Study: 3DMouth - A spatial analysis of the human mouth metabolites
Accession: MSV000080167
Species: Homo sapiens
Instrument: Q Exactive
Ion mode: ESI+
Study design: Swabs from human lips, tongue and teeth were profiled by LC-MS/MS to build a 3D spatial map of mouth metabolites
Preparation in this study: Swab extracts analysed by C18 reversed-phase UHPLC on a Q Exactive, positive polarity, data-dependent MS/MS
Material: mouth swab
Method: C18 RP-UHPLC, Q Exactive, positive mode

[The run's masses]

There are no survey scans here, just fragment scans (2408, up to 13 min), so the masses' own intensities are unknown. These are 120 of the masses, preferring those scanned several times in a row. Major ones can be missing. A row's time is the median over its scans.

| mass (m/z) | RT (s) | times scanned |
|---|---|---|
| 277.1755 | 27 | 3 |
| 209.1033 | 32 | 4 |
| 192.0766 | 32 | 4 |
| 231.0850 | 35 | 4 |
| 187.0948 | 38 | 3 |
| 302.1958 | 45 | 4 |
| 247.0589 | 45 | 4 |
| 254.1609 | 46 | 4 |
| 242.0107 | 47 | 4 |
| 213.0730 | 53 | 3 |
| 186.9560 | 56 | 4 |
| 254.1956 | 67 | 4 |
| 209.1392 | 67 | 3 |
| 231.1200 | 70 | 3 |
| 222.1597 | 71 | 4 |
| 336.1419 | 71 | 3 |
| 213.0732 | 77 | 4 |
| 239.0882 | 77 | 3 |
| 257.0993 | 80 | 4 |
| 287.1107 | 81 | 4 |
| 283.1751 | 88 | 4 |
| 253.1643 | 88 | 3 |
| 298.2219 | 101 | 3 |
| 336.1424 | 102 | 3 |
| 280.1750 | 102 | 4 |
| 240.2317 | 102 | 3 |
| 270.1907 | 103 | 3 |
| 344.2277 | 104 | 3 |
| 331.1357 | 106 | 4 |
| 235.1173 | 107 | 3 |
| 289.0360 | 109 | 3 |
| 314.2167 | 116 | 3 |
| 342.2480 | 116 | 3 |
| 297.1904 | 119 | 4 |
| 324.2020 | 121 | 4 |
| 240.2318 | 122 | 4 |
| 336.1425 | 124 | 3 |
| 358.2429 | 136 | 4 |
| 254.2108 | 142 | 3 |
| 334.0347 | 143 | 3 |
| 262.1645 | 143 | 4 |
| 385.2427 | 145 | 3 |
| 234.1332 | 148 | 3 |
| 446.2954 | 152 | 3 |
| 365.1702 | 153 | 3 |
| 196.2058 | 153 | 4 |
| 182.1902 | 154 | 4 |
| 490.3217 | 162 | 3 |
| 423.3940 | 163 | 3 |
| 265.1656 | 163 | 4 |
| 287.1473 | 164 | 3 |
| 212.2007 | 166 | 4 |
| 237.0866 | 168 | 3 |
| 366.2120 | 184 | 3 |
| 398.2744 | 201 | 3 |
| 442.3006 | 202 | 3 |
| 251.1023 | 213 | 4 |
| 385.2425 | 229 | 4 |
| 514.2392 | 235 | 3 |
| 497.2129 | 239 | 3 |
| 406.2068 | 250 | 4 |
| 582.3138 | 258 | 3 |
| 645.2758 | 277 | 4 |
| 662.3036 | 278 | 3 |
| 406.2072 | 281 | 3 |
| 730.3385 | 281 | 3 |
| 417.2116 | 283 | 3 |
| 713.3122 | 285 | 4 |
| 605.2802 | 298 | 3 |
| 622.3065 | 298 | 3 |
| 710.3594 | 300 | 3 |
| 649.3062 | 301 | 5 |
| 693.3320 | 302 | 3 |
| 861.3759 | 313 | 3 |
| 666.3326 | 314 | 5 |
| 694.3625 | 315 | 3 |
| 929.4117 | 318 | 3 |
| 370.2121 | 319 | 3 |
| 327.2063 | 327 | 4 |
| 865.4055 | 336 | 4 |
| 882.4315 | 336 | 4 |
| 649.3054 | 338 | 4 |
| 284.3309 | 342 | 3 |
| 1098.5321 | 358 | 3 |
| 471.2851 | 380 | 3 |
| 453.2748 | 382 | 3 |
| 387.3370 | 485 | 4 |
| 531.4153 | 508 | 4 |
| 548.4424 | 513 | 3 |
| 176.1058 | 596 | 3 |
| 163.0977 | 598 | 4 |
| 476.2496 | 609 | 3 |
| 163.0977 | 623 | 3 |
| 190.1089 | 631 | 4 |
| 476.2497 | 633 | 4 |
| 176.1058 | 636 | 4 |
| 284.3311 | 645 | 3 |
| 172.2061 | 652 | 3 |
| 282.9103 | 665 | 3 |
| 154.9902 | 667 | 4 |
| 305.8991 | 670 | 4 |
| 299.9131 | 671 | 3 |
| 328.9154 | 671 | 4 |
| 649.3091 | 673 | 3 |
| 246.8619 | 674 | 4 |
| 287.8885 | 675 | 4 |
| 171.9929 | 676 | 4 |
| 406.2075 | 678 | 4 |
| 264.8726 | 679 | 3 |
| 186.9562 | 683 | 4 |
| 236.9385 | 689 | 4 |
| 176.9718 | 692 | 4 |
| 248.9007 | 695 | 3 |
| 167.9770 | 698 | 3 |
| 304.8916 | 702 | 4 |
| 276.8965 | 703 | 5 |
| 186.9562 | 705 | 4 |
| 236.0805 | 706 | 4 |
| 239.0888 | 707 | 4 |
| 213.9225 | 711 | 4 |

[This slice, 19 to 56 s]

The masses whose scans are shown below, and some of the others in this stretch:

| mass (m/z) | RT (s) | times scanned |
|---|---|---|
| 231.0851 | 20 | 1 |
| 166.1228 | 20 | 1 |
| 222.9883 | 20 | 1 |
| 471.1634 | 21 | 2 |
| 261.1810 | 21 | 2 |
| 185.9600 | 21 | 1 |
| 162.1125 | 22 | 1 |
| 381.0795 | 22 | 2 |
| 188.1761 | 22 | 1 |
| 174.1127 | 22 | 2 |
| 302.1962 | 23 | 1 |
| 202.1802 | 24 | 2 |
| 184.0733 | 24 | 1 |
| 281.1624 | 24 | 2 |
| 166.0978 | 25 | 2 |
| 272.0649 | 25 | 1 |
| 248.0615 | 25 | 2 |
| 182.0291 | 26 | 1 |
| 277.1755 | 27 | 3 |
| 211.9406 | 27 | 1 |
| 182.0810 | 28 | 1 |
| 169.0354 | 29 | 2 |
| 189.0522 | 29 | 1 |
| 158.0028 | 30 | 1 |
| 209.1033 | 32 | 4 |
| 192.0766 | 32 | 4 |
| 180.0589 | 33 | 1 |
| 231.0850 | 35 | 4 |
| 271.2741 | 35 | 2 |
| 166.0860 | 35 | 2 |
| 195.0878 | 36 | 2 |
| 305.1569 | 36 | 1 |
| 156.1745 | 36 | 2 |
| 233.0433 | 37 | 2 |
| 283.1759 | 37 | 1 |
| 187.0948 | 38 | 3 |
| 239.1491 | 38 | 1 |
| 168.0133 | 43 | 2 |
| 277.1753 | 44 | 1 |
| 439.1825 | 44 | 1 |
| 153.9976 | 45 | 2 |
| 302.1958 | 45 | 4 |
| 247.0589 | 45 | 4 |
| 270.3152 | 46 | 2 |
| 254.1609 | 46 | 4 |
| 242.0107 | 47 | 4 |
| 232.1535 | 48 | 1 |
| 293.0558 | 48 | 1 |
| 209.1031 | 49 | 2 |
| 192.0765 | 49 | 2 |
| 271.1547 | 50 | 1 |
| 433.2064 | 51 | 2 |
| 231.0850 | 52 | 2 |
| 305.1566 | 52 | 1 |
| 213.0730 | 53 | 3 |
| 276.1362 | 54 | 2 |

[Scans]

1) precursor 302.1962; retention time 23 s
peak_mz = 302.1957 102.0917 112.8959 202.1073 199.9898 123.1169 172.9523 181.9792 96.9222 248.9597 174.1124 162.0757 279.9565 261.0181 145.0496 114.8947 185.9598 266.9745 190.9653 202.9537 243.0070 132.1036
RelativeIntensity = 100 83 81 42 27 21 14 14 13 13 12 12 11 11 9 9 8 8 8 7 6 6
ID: Tentative composition C15H28NO5+.

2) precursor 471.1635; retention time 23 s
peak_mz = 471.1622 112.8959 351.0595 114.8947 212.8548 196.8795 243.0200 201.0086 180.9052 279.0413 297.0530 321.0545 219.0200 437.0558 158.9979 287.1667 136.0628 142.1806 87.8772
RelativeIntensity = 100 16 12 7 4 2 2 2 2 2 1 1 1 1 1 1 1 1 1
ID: Tentative composition C20H32KO10+. Another ion of the same compound would help confirm this.

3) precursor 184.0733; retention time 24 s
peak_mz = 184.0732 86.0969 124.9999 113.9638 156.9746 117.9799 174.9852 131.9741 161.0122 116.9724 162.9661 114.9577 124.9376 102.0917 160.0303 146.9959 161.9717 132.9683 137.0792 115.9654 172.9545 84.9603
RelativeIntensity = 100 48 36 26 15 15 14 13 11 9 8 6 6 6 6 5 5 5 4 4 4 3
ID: Composition C5H15NO4P+; not identified further.

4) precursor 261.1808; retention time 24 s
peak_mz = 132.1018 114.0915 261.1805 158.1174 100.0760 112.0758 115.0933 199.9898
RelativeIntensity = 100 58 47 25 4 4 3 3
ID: Tentative composition C12H25N2O4+. (p = 0.85).
Assigned peaks: 100.0760: C5H10NO+; 114.0915: C6H12NO+; 132.1018: C6H14NO2+; 158.1174: C8H16NO2+; 261.1805: C12H25N2O4+ precursor

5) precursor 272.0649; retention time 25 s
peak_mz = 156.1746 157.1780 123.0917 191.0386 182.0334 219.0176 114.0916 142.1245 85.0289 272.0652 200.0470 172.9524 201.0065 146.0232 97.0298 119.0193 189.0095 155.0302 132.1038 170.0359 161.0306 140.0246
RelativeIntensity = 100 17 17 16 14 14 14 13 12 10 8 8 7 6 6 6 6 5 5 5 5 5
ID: Tentative composition C11H11N3NaO4+. Another ion of the same compound would help confirm this. Some main peaks are unassigned, so the spectrum may be mixed.

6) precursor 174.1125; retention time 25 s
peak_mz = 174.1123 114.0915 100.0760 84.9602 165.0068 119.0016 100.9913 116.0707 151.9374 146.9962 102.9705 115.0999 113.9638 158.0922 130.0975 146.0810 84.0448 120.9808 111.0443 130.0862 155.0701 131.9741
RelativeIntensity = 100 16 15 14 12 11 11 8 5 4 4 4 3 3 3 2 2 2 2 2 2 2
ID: Likely formula C8H15NO3 ([M+H]+, ion C8H16NO3+).

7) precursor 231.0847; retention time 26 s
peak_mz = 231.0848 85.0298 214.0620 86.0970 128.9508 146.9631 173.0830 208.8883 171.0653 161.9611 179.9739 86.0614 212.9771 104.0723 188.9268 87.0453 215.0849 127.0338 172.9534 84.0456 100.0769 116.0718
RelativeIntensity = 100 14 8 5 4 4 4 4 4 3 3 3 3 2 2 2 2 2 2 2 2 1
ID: Tentative composition C9H12N4NaO2+. Another ion of the same compound would help confirm this.

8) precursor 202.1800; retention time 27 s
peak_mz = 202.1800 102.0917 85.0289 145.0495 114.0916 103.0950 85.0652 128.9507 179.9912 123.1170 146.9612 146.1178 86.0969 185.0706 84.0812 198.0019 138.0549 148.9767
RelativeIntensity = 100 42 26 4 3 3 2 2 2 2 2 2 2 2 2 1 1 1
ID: [M+H]+ of C11H23NO2; best candidate, uncertain: 4-Hydroxy-1-(2-hydroxyethyl)-2,2,6,6-tetramethylpiperidine, CC1(C)CC(O)CC(C)(C)N1CCO. (p = 0.67).
Assigned peaks: 84.0812: C5H10N+; 85.0289: C4H5O2+; 85.0652: C5H9O+; 86.0969: C5H12N+; 102.0917: C5H12NO+; 114.0916: C6H12NO+ (loss of C5H12O); 123.1170: C9H15+; 146.1178: C7H16NO2+ (loss of C4H8); 202.1800: C11H24NO2+ precursor
Structure candidates for C11H23NO2 [M+H]+, most likely first: 4-Hydroxy-1-(2-hydroxyethyl)-2,2,6,6-tetramethylpiperidine, CC1(C)CC(O)CC(C)(C)N1CCO: 67%; something else: 33%

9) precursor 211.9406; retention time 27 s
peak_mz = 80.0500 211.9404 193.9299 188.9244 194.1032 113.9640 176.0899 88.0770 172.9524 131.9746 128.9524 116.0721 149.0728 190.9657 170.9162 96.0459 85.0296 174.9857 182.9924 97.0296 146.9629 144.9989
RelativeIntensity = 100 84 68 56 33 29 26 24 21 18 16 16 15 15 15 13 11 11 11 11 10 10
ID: Likely iron adduct ion: FeC3H7NO4Cl+. A better scan would help confirm this. (p = 0.85)

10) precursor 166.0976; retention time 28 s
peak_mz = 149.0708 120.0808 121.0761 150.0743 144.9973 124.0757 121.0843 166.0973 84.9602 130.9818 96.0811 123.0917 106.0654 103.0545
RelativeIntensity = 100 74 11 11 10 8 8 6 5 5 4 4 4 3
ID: Likely formula C8H11N3O ([M+H]+, ion C8H12N3O+). (p = 0.83).
Assigned peaks: 96.0811: C6H10N+ (loss of C2H2N2O); 121.0761: C7H9N2+ (loss of CH3NO); 123.0917: C7H11N2+ (loss of HNCO); 124.0757: C7H10NO+ (loss of CH2N2); 149.0708: C8H9N2O+ (loss of NH3); 166.0973: C8H12N3O+ precursor
Structure candidates for C8H11N3O [M+H]+, most likely first: (3-amino-4-methylphenyl)urea, Cc1ccc(NC(N)=O)cc1N: 25%; (5-amino-2-methylphenyl)urea, Cc1ccc(N)cc1NC(N)=O: 11%; (3-amino-2-methylphenyl)urea, Cc1c(N)cccc1NC(N)=O: 3%; something else: 61%

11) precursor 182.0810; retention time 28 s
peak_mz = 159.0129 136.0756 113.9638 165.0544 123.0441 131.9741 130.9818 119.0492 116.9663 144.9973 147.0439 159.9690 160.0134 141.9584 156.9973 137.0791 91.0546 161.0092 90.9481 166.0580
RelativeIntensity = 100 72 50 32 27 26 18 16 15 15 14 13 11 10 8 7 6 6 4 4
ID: Composition C9H12NO3+; not identified further. A better scan would help confirm this. Some main peaks are unassigned, so the spectrum may be mixed.

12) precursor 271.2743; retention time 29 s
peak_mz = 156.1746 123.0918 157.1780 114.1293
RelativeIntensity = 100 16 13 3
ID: Likely formula C16H34N2O ([M+H]+, ion C16H35N2O+). (p = 0.86). Class: Carboxylic acids and derivatives.
Assigned peaks: 156.1746: C10H22N+

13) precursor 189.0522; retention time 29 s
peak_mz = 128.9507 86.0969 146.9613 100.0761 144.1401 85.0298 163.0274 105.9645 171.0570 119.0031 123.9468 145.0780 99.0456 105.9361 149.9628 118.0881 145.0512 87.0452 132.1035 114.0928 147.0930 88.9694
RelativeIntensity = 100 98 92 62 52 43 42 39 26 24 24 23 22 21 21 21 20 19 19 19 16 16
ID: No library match. No formula scored well. By mass alone: 87.0452 C4H7O2+, 85.0298 C4H5O2+.

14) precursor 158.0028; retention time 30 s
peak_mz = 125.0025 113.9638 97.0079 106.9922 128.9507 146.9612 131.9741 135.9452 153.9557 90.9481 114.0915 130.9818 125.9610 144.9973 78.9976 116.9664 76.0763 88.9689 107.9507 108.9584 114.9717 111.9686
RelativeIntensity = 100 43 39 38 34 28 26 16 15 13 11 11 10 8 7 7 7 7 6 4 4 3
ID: Reads as inorganic or metal-containing ion. (p = 0.80)

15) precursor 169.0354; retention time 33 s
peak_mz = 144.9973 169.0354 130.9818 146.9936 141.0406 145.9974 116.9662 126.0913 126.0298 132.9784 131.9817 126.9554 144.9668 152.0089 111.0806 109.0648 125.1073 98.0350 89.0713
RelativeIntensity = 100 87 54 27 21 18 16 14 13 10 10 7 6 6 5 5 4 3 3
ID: Composition C5H5N4O3+; not identified further. Some main peaks are unassigned, so the spectrum may be mixed.

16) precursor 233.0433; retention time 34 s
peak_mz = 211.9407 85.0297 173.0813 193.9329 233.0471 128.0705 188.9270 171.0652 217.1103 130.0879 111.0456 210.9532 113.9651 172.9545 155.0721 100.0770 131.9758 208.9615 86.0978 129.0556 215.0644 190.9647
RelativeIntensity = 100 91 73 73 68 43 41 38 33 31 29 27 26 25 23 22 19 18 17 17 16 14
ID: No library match. No formula scored well. By mass alone: 85.0297 C4H5O2+.

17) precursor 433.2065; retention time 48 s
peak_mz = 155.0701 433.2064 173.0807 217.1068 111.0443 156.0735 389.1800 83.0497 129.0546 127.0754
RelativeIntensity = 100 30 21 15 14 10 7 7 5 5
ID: [M+H]+ of C20H32O10; best candidate, uncertain: 1,4,7,14,17,20-hexaoxacyclohexacosane-8,13,21,26-tetrone, O=C1CCCCC(=O)OCCOCCOC(=O)CCCCC(=O)OCCOCCO1. (p = 0.67). Class: Carboxylic acids and derivatives.
Assigned peaks: 83.0497: C5H7O+; 111.0443: C6H7O2+; 127.0754: C7H11O2+; 129.0546: C6H9O3+; 217.1068: C10H17O5+; 389.1800: C18H29O9+ (loss of C2H4O); 433.2064: C20H33O10+ precursor
Structure candidates for C20H32O10 [M+H]+, most likely first: 1,4,7,14,17,20-hexaoxacyclohexacosane-8,13,21,26-tetrone, O=C1CCCCC(=O)OCCOCCOC(=O)CCCCC(=O)OCCOCCO1: 67%; something else: 33%

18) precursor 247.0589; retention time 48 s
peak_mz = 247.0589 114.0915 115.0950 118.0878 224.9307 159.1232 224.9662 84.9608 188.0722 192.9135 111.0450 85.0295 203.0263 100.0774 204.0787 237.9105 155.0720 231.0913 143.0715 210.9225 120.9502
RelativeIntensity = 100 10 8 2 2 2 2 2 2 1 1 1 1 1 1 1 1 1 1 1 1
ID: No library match. No formula scored well. By mass alone: 118.0878 C5H12NO2+, 85.0295 C4H5O2+.

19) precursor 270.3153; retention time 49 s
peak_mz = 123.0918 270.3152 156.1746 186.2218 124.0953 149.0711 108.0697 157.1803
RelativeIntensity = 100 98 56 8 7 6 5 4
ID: Tentative composition C18H40N+. A better scan would help confirm this.

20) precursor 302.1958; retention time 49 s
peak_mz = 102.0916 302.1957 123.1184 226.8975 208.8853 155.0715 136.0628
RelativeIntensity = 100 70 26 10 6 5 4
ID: [M+H]+ of C15H27NO5; best candidate, uncertain: CC1(C)CC(OC(=O)CCC(=O)O)CC(C)(C)N1CCO. (p = 0.63).
Assigned peaks: 102.0916: C5H12NO+; 123.1184: C9H15+; 302.1957: C15H28NO5+ precursor
Structure candidates for C15H27NO5 [M+H]+, most likely first: CC1(C)CC(OC(=O)CCC(=O)O)CC(C)(C)N1CCO: 63%; CC1(C)CC(O)CC(C)(C)N1CCOC(=O)CCC(=O)O: 5%; CCON1C(C)(C)CC(OC(=O)CCC(=O)O)CC1(C)C: 4%; CC(O)N1C(C)(C)CC(OC(=O)CCC(=O)O)CC1(C)C: 3%; something else: 25%

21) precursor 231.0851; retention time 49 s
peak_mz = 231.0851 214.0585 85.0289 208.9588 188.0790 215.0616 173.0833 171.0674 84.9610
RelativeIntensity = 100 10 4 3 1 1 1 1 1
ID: Tentative composition C9H12N4NaO2+. (p = 0.57).
Assigned peaks: 85.0289: C4H5O2+; 171.0674: C9H7N4+; 188.0790: C8H11N3NaO+ (loss of HNCO); 214.0585: C9H9N3NaO2+ (loss of NH3); 231.0851: C9H12N4NaO2+ precursor

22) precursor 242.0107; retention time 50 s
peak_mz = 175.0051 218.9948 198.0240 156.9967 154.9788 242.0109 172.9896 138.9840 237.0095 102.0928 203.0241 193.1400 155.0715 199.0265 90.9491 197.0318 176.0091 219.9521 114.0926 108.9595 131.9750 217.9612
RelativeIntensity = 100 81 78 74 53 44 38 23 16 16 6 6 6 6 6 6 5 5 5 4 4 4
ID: Likely iron adduct ion: FeC8H12NO4+. (p = 0.91)

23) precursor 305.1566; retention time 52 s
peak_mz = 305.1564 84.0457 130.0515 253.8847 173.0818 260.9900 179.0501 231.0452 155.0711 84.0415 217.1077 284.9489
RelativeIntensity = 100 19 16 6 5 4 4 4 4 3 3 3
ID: Tentative composition C14H25O7+. Another ion of the same compound would help confirm this.

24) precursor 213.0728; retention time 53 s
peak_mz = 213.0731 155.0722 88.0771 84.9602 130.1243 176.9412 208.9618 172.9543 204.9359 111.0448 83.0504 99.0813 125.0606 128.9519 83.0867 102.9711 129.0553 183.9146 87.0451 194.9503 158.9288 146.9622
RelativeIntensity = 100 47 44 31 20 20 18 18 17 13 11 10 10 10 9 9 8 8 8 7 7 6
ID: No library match. No formula scored well. By mass alone: 88.0771 C4H10NO+, 87.0451 C4H7O2+, 83.0867 C6H11+.

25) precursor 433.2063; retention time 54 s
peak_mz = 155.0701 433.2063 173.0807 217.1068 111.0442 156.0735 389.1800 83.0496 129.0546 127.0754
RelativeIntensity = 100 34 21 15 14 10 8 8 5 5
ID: [M+H]+ of C20H32O10; best candidate, uncertain: 1,4,7,14,17,20-hexaoxacyclohexacosane-8,13,21,26-tetrone, O=C1CCCCC(=O)OCCOCCOC(=O)CCCCC(=O)OCCOCCO1. (p = 0.67). Class: Carboxylic acids and derivatives.
Assigned peaks: 83.0496: C5H7O+; 111.0442: C6H7O2+; 127.0754: C7H11O2+; 129.0546: C6H9O3+; 217.1068: C10H17O5+; 389.1800: C18H29O9+ (loss of C2H4O); 433.2063: C20H33O10+ precursor
Structure candidates for C20H32O10 [M+H]+, most likely first: 1,4,7,14,17,20-hexaoxacyclohexacosane-8,13,21,26-tetrone, O=C1CCCCC(=O)OCCOCCOC(=O)CCCCC(=O)OCCOCCO1: 67%; something else: 33%

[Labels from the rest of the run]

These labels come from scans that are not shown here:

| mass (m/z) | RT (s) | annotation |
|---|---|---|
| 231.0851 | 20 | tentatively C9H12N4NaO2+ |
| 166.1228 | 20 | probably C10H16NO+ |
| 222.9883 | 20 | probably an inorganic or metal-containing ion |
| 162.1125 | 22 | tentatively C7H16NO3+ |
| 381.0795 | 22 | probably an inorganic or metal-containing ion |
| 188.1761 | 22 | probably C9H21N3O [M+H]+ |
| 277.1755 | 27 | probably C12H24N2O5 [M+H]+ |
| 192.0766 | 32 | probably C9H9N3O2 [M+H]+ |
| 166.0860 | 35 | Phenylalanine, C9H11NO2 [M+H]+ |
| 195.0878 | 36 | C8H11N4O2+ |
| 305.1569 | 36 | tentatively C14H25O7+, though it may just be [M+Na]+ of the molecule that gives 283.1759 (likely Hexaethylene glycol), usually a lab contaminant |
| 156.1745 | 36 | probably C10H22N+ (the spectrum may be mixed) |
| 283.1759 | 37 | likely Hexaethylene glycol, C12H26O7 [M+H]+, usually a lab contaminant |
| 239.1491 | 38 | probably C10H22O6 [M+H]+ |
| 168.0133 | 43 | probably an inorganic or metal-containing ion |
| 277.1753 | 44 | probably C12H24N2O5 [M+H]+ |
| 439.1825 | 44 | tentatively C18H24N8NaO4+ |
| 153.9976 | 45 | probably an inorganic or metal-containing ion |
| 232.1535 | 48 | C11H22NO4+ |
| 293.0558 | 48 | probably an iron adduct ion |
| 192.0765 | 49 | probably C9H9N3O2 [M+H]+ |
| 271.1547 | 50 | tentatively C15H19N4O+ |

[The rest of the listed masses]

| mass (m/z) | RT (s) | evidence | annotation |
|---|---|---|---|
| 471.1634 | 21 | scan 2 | tentatively C20H32KO10+ |
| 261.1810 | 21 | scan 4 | tentatively C12H25N2O4+ |
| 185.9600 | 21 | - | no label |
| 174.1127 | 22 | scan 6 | probably C8H15NO3 [M+H]+ |
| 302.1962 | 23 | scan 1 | tentatively C15H28NO5+ |
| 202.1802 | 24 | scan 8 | tentatively 4-Hydroxy-1-(2-hydroxyethyl)-2,2,6,6-tetramethylpiperidine, C11H23NO2 [M+H]+, usually a lab contaminant |
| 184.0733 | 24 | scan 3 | probably C5H15NO4P+ |
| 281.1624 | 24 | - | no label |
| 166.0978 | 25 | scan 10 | probably C8H11N3O [M+H]+ |
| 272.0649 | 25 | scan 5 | tentatively C11H11N3NaO4+ (the spectrum may be mixed) |
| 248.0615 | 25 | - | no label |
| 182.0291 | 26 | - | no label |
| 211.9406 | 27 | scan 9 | probably an iron adduct ion |
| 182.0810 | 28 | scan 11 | probably C9H12NO3+ (the spectrum may be mixed) |
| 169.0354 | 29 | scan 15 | probably C5H5N4O3+ (the spectrum may be mixed) |
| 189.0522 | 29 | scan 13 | no label |
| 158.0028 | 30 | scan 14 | probably an inorganic or metal-containing ion |
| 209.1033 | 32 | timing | probably [M+NH4]+ of the molecule that gives 192.0766 (C9H9N3O2) |
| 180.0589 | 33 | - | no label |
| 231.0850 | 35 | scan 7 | tentatively C9H12N4NaO2+ |
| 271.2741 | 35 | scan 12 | probably C16H34N2O [M+H]+ |
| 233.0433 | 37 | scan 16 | no label |
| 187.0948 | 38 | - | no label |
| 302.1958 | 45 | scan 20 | tentatively CC1(C)CC(OC(=O)CCC(=O)O)CC(C)(C)N1CCO, C15H27NO5 [M+H]+, usually a lab contaminant |
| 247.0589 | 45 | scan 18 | no label |
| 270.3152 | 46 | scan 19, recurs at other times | tentatively C18H40N+ (perhaps background, or a peak's tail) |
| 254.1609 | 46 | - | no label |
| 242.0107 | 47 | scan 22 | probably an iron adduct ion |
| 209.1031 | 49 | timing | probably [M+NH4]+ of the molecule that gives 192.0765 (C9H9N3O2) |
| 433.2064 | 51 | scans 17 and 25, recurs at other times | tentatively 1,4,7,14,17,20-hexaoxacyclohexacosane-8,13,21,26-tetrone, C20H32O10 [M+H]+, usually a lab contaminant (perhaps background, or a peak's tail) |
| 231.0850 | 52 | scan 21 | tentatively C9H12N4NaO2+ |
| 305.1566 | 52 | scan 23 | tentatively C14H25O7+ |
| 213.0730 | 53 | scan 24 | no label |
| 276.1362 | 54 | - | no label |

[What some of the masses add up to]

- At 32 s, 2 masses probably come from one molecule, C9H9N3O2: 192.0766 [M+H]+ and 209.1033 [M+NH4]+.
- At 49 s, 2 masses probably come from one molecule, C9H9N3O2: 192.0765 [M+H]+ and 209.1031 [M+NH4]+.